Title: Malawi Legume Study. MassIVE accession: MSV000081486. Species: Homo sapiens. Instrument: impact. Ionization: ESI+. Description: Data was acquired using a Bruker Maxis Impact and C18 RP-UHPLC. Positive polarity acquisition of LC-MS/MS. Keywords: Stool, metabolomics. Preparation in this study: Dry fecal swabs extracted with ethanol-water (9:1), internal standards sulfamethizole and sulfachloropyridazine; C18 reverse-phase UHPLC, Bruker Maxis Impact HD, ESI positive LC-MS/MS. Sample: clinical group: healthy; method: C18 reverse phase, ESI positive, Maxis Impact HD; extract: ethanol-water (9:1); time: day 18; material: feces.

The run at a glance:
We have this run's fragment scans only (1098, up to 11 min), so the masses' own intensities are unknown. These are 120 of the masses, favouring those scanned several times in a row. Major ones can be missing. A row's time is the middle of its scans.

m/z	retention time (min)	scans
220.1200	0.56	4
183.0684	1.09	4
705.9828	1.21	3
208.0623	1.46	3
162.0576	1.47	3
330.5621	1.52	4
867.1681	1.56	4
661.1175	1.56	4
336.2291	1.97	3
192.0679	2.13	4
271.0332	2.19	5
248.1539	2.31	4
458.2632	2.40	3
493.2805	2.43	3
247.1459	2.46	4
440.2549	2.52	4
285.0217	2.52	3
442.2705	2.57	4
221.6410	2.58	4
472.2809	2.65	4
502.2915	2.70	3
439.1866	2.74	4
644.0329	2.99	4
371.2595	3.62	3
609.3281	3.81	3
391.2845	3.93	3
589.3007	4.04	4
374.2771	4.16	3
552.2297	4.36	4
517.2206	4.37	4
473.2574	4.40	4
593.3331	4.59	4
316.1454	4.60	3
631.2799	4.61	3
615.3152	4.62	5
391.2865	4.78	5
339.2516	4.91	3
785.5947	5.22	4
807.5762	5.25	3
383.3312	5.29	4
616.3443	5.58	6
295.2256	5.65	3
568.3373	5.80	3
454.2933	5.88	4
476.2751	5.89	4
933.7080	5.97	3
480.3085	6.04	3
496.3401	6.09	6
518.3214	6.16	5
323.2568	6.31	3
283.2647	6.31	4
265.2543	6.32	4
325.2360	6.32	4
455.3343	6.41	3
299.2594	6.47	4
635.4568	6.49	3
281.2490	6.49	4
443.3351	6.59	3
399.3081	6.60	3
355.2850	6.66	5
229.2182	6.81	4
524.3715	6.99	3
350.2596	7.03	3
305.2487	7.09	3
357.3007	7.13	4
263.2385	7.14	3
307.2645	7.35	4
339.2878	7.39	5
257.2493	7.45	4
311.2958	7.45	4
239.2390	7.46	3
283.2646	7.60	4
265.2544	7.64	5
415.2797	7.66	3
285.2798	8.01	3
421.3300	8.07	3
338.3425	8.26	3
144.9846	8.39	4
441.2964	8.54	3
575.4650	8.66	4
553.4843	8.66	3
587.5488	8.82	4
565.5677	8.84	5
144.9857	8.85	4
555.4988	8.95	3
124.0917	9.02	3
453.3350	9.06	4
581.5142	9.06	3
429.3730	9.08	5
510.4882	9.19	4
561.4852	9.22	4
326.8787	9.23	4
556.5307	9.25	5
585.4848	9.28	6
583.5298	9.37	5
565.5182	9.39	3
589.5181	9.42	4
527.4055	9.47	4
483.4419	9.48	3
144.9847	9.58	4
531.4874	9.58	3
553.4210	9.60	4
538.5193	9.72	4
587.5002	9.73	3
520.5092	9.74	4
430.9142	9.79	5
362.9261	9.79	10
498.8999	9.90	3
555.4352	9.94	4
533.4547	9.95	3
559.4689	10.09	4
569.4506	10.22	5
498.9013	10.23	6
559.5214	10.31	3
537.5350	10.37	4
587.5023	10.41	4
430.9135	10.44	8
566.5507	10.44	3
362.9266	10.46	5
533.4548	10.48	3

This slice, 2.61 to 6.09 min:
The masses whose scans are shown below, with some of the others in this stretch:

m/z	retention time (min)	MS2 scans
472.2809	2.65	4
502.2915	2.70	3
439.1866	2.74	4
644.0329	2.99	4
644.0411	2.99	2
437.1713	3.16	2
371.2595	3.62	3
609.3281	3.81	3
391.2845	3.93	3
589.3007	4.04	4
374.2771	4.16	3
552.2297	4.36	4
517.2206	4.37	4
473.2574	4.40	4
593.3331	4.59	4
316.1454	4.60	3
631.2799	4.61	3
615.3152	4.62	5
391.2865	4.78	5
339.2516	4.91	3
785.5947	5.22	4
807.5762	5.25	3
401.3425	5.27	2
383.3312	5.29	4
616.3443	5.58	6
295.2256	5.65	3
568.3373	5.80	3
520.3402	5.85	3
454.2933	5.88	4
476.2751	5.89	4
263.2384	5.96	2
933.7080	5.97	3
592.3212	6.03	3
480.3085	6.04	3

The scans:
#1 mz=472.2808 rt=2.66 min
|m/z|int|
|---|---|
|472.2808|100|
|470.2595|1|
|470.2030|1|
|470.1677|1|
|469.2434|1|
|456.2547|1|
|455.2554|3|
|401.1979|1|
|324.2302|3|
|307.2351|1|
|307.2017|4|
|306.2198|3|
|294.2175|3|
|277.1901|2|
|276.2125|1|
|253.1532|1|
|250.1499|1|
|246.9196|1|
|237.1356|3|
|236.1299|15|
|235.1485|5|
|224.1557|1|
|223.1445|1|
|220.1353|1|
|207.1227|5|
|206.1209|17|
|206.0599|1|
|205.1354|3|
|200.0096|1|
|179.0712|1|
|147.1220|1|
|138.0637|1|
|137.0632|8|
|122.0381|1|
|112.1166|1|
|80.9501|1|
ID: Ion formula probably C26H38N3O5+.

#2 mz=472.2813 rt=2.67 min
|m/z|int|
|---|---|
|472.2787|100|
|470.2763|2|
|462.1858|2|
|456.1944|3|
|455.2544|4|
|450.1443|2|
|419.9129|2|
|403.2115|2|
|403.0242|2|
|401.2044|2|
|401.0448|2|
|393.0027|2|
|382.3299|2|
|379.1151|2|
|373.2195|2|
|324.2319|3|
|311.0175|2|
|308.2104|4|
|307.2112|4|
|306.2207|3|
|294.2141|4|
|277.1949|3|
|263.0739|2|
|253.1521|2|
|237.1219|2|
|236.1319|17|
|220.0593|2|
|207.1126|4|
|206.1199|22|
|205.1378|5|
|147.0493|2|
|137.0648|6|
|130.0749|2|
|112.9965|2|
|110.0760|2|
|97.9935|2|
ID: Ion formula probably C26H38N3O5+. This scan alone may not settle the call.
Assigned peaks:
207.1126 C11H15N2O2+
220.0593 C11H10NO4+
237.1219 C12H17N2O3+
277.1949 C21H25+
306.2207 C22H28N+
308.2104 C20H26N3+
324.2319 C22H30NO+
401.2044 C22H29N2O5+ loss of C4H9N
455.2544 C26H35N2O5+ loss of NH3

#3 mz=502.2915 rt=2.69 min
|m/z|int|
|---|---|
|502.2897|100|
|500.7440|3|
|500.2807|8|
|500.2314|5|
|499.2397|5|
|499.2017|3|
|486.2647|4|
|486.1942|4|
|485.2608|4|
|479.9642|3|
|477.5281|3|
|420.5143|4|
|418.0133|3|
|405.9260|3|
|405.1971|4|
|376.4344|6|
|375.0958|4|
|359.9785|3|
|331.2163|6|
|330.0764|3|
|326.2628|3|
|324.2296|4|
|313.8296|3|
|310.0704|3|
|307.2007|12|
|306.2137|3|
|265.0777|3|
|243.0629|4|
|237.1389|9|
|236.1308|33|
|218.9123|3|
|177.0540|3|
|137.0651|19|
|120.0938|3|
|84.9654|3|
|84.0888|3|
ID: Ion formula probably C27H40N3O6+. This scan alone may not settle the call.
Assigned peaks:
177.0540 C10H9O3+
237.1389 C16H17N2+
243.0629 C9H11N2O6+
307.2007 C17H27N2O3+
324.2296 C17H30N3O3+
502.2897 precursor

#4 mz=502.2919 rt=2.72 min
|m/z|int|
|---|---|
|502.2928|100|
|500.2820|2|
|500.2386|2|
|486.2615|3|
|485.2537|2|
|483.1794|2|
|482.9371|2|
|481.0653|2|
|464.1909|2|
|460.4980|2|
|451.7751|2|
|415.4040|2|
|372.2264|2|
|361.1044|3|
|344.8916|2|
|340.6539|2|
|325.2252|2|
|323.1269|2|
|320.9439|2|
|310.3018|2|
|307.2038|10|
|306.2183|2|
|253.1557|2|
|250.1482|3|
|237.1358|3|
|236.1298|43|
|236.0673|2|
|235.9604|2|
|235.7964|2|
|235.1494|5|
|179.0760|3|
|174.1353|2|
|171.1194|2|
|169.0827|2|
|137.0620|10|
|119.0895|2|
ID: Ion formula probably C27H40N3O6+. This scan alone may not settle the call.
Assigned peaks:
235.1494 C18H19+
236.0673 C10H10N3O4+
236.1298 C13H18NO3+
253.1557 C13H21N2O3+
306.2183 C17H28N3O2+
372.2264 C21H30N3O3+
486.2615 C26H36N3O6+ loss of CH4
502.2928 precursor

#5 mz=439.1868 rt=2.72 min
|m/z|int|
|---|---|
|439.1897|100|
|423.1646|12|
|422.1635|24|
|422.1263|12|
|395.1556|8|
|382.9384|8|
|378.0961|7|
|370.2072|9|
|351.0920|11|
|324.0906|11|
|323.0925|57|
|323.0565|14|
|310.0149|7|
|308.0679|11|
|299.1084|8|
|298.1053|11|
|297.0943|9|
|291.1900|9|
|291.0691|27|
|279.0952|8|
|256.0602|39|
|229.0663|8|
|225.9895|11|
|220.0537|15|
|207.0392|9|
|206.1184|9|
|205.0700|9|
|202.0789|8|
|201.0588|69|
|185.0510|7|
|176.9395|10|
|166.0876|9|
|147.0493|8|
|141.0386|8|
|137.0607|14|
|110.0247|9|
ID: Ion formula probably C24H27N2O6+. This scan alone may not settle the call.
Assigned peaks:
110.0247 C5H4NO2+
137.0607 C8H9O2+
141.0386 C3H9O6+
166.0876 C9H12NO2+
205.0700 C8H13O6+
206.1184 C12H16NO2+
207.0392 C9H7N2O4+
229.0663 C17H9O+
256.0602 C14H10NO4+
298.1053 C17H16NO4+
299.1084 C21H15O2+
323.0565 C18H11O6+
323.0925 C19H15O5+
422.1635 C24H24NO6+ loss of NH3
439.1897 precursor

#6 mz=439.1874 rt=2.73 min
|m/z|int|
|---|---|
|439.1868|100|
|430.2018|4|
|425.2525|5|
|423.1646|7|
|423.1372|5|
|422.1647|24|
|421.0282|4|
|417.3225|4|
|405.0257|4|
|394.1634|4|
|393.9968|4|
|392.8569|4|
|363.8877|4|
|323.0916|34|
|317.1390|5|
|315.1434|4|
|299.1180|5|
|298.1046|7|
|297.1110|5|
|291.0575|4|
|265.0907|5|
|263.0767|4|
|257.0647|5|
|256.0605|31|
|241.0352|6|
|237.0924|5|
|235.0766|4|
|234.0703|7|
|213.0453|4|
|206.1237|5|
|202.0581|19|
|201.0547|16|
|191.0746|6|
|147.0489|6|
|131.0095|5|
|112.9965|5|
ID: Ion formula probably C24H27N2O6+. This scan alone may not settle the call.
Assigned peaks:
131.0095 C3H3N2O4+
201.0547 C12H9O3+
235.0766 C16H11O2+
237.0924 C16H13O2+
256.0605 C14H10NO4+
297.1110 C18H17O4+
317.1390 C18H21O5+
323.0916 C19H15O5+
394.1634 C23H24NO5+ loss of CH3NO
439.1868 precursor

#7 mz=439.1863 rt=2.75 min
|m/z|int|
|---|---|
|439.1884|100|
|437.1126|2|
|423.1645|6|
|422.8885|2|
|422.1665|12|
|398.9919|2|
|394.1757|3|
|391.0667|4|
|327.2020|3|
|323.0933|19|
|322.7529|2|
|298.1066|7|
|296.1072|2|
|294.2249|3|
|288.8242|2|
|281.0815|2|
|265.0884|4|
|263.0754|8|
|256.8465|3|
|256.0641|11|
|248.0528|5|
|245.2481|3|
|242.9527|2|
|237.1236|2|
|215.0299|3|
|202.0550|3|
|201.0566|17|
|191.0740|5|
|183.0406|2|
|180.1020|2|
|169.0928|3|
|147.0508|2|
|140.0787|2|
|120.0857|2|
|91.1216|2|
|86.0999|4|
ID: Ion formula probably C24H27N2O6+. This scan alone may not settle the call.

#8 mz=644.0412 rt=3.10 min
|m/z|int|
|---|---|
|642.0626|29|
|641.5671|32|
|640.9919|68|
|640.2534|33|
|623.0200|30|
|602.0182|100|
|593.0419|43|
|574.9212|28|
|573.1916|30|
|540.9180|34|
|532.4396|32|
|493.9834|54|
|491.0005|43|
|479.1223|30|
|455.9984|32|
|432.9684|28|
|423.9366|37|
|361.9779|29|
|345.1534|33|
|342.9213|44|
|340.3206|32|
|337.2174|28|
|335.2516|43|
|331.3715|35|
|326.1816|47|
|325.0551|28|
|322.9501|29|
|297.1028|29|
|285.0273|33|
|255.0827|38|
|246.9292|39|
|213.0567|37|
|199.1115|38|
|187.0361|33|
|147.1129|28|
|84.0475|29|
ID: Ion formula probably C24H20BrClN9O6+.
Assigned peaks:
199.1115 C14H15O+
602.0182 C23H18BrClN7O6+ loss of CH2N2

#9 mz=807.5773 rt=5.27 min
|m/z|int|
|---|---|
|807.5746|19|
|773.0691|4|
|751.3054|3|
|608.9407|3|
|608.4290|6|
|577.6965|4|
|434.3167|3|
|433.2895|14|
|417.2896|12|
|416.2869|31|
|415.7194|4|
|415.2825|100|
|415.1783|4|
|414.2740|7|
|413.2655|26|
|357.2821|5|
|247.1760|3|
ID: Composition C48H80NaO8+; not identified further. Class: Steroids and steroid derivatives.
Assigned peaks:
415.1783 C23H27O7+
807.5746 precursor

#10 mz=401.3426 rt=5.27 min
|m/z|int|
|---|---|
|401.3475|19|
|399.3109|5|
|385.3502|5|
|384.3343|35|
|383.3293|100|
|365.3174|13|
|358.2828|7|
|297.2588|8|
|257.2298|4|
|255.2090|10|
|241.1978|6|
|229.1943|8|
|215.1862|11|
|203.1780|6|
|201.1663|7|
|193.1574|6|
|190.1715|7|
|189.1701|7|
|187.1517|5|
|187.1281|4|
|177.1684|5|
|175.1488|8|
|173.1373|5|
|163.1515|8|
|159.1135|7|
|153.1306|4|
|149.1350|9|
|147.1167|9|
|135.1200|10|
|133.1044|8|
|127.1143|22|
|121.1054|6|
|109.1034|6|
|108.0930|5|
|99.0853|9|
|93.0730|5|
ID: Composition C27H45O2+; not identified further. Class: Steroids and steroid derivatives.
Assigned peaks:
147.1167 C11H15+
175.1488 C13H19+
193.1574 C13H21O+
203.1780 C15H23+
229.1943 C17H25+
255.2090 C19H27+
297.2588 C22H33+
383.3293 C27H43O+ loss of H2O
Candidates, with the chance of each:
alfacalcidol, C=C1C(=CC=C2CCCC3(C)C2CCC3C(C)CCCC(C)C)CC(O)CC1O as [M+H]+, p=0.21
20,22-dihydroxycholesterol, CC(C)CCC(O)C(C)(O)C1CCC2C3CC=C4CC(O)CCC4(C)C3CCC21C as [M+H-H2O]+, p=0.12
3beta-hydroxy-5-cholesten-26-al, CC(C=O)CCCC(C)C1CCC2C3CC=C4CC(O)CCC4(C)C3CCC12C as [M+H]+, p=0.06
25-epoxycholesterol, CC(CCC1OC1(C)C)C1CCC2C3CC=C4CC(O)CCC4(C)C3CCC12C as [M+H]+, p=0.05
not listed, p=0.56

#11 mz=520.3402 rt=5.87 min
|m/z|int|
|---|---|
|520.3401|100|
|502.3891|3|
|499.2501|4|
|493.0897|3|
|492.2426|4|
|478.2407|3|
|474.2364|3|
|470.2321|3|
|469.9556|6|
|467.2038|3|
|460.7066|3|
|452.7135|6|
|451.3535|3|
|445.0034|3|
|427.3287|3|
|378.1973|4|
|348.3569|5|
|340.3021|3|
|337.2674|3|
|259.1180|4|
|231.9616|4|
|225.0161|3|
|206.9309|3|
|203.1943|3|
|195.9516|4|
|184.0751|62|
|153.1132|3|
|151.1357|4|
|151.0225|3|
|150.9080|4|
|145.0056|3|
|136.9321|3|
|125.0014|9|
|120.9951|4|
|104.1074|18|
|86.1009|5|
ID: lysophosphatidylcholine; LPC 18:2; C26H50NO7P; [M+H]+. The chain is known only by its carbons and double bonds.
Assigned peaks:
104.1074 C5H14NO+
145.0056 C5H6O3P+
184.0751 C12H10NO+
225.0161 C6H10O7P+
340.3021 C24H38N+
520.3401 precursor

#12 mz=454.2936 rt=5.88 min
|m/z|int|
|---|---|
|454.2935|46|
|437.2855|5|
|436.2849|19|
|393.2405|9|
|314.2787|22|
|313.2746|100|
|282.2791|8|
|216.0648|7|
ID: Fragments are those of a lysophosphatidylethanolamine. Mass fits LPE 16:0, C21H44NO7P, as [M+H]+. The spectrum gives chain length, not branching or attachment site.
Assigned peaks:
282.2791 C18H36NO+
313.2746 C19H37O3+
393.2405 C19H38O6P+ loss of C2H7NO
436.2849 C21H43NO6P+ loss of H2O
454.2935 precursor

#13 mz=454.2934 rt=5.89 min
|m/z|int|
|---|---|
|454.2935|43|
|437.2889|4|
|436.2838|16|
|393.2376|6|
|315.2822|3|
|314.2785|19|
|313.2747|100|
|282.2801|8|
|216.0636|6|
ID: LPE 16:0, C21H44NO7P, [M+H]+; lysophosphatidylethanolamine by its class-specific fragments. Branching and the place of the chain on the backbone are not determined.
Assigned peaks:
216.0636 C5H15NO6P+
282.2801 C18H36NO+
313.2747 C19H37O3+
393.2376 C19H38O6P+ loss of C2H7NO
436.2838 C21H43NO6P+ loss of H2O
454.2935 precursor

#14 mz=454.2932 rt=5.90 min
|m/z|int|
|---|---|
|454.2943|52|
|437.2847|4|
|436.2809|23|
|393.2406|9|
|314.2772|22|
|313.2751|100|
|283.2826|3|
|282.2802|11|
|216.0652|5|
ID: LPE 16:0, C21H44NO7P, [M+H]+; lysophosphatidylethanolamine by its class-specific fragments.
Assigned peaks:
282.2802 C18H36NO+
313.2751 C19H37O3+
393.2406 C19H38O6P+ loss of C2H7NO
436.2809 C21H43NO6P+ loss of H2O
454.2943 precursor

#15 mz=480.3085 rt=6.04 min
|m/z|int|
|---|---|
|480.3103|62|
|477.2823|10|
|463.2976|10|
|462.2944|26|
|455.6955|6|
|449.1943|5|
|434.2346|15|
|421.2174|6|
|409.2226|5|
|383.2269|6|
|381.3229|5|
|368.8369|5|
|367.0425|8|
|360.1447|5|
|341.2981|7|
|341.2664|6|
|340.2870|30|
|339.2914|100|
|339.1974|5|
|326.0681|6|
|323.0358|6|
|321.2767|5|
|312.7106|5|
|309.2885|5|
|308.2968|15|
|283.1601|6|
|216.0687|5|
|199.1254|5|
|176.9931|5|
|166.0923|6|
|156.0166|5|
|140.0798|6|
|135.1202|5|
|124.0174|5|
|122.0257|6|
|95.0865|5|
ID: Level 3: LPE 18:1 | C23H46NO7P | [M+H]+.
Assigned peaks:
95.0865 C7H11+
308.2968 C20H38NO+
321.2767 C21H37O2+
339.2914 C21H39O3+
340.2870 C20H38NO3+
341.2664 C20H37O4+
462.2944 C23H45NO6P+ loss of H2O
480.3103 precursor

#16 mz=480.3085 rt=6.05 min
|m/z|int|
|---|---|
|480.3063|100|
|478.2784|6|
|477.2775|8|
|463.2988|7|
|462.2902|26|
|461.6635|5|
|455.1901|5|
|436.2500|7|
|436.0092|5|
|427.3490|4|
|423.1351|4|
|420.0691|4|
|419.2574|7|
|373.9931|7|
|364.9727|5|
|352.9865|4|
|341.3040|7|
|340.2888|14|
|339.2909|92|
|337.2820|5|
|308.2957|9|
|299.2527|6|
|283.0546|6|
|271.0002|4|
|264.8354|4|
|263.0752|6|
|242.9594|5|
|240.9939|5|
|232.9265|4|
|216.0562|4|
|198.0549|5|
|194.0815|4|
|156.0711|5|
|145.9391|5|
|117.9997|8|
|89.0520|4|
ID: Fragments are those of a lysophosphatidylethanolamine. Mass fits LPE 18:1, C23H46NO7P, as [M+H]+. Double-bond position and branching are not determined.
Assigned peaks:
194.0815 C10H12NO3+
308.2957 C20H38NO+
339.2909 C21H39O3+
341.3040 C21H41O3+
419.2574 C21H40O6P+ loss of C2H7NO
480.3063 precursor

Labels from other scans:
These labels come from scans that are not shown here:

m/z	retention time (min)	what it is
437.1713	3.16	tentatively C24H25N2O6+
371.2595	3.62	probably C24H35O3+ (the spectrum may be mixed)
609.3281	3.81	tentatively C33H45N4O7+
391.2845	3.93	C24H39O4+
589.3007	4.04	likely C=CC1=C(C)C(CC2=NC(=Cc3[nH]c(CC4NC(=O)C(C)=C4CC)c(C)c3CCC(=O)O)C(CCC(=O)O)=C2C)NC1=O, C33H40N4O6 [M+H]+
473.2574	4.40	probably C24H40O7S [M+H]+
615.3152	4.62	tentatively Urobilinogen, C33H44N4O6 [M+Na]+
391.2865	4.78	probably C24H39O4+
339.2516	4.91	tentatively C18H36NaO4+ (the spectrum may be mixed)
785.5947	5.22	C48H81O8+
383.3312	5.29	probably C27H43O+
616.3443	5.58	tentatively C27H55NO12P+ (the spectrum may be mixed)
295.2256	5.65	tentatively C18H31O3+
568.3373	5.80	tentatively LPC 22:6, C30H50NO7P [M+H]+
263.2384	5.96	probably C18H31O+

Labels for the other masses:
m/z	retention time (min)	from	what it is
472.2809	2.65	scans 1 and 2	tentatively C26H38N3O5+
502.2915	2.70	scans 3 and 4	tentatively C27H40N3O6+
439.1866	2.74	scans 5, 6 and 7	tentatively C24H27N2O6+
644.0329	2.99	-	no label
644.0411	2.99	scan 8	tentatively C24H20BrClN9O6+
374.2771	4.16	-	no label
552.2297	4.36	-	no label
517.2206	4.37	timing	probably [M+2Na-H]+ of the molecule that gives 473.2574 (C24H40O7S)
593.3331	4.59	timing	probably [M+H]+ of the molecule that gives 615.3152 (tentatively Urobilinogen)
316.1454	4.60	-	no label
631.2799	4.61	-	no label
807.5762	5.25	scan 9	C48H80NaO8+
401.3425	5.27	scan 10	C27H45O2+
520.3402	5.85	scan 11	LPC 18:2, C26H50NO7P [M+H]+
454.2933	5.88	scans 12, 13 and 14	LPE 16:0, C21H44NO7P [M+H]+
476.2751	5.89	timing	probably [M+Na]+ of the molecule that gives 454.2933 (LPE 16:0)
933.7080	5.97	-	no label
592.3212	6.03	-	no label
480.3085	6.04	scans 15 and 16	LPE 18:1, C23H46NO7P [M+H]+

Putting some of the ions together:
- At 4.40 min, 2 masses probably come from one molecule, C24H40O7S: 473.2574 [M+H]+ and 517.2206 [M+2Na-H]+.
- At 4.62 min, 2 masses probably come from one molecule, tentatively Urobilinogen (C33H44N4O6): 615.3152 [M+Na]+ and 593.3331 [M+H]+.
- At 5.88 min, 2 masses probably come from one molecule, LPE 16:0 (C21H44NO7P): 454.2933 [M+H]+ and 476.2751 [M+Na]+.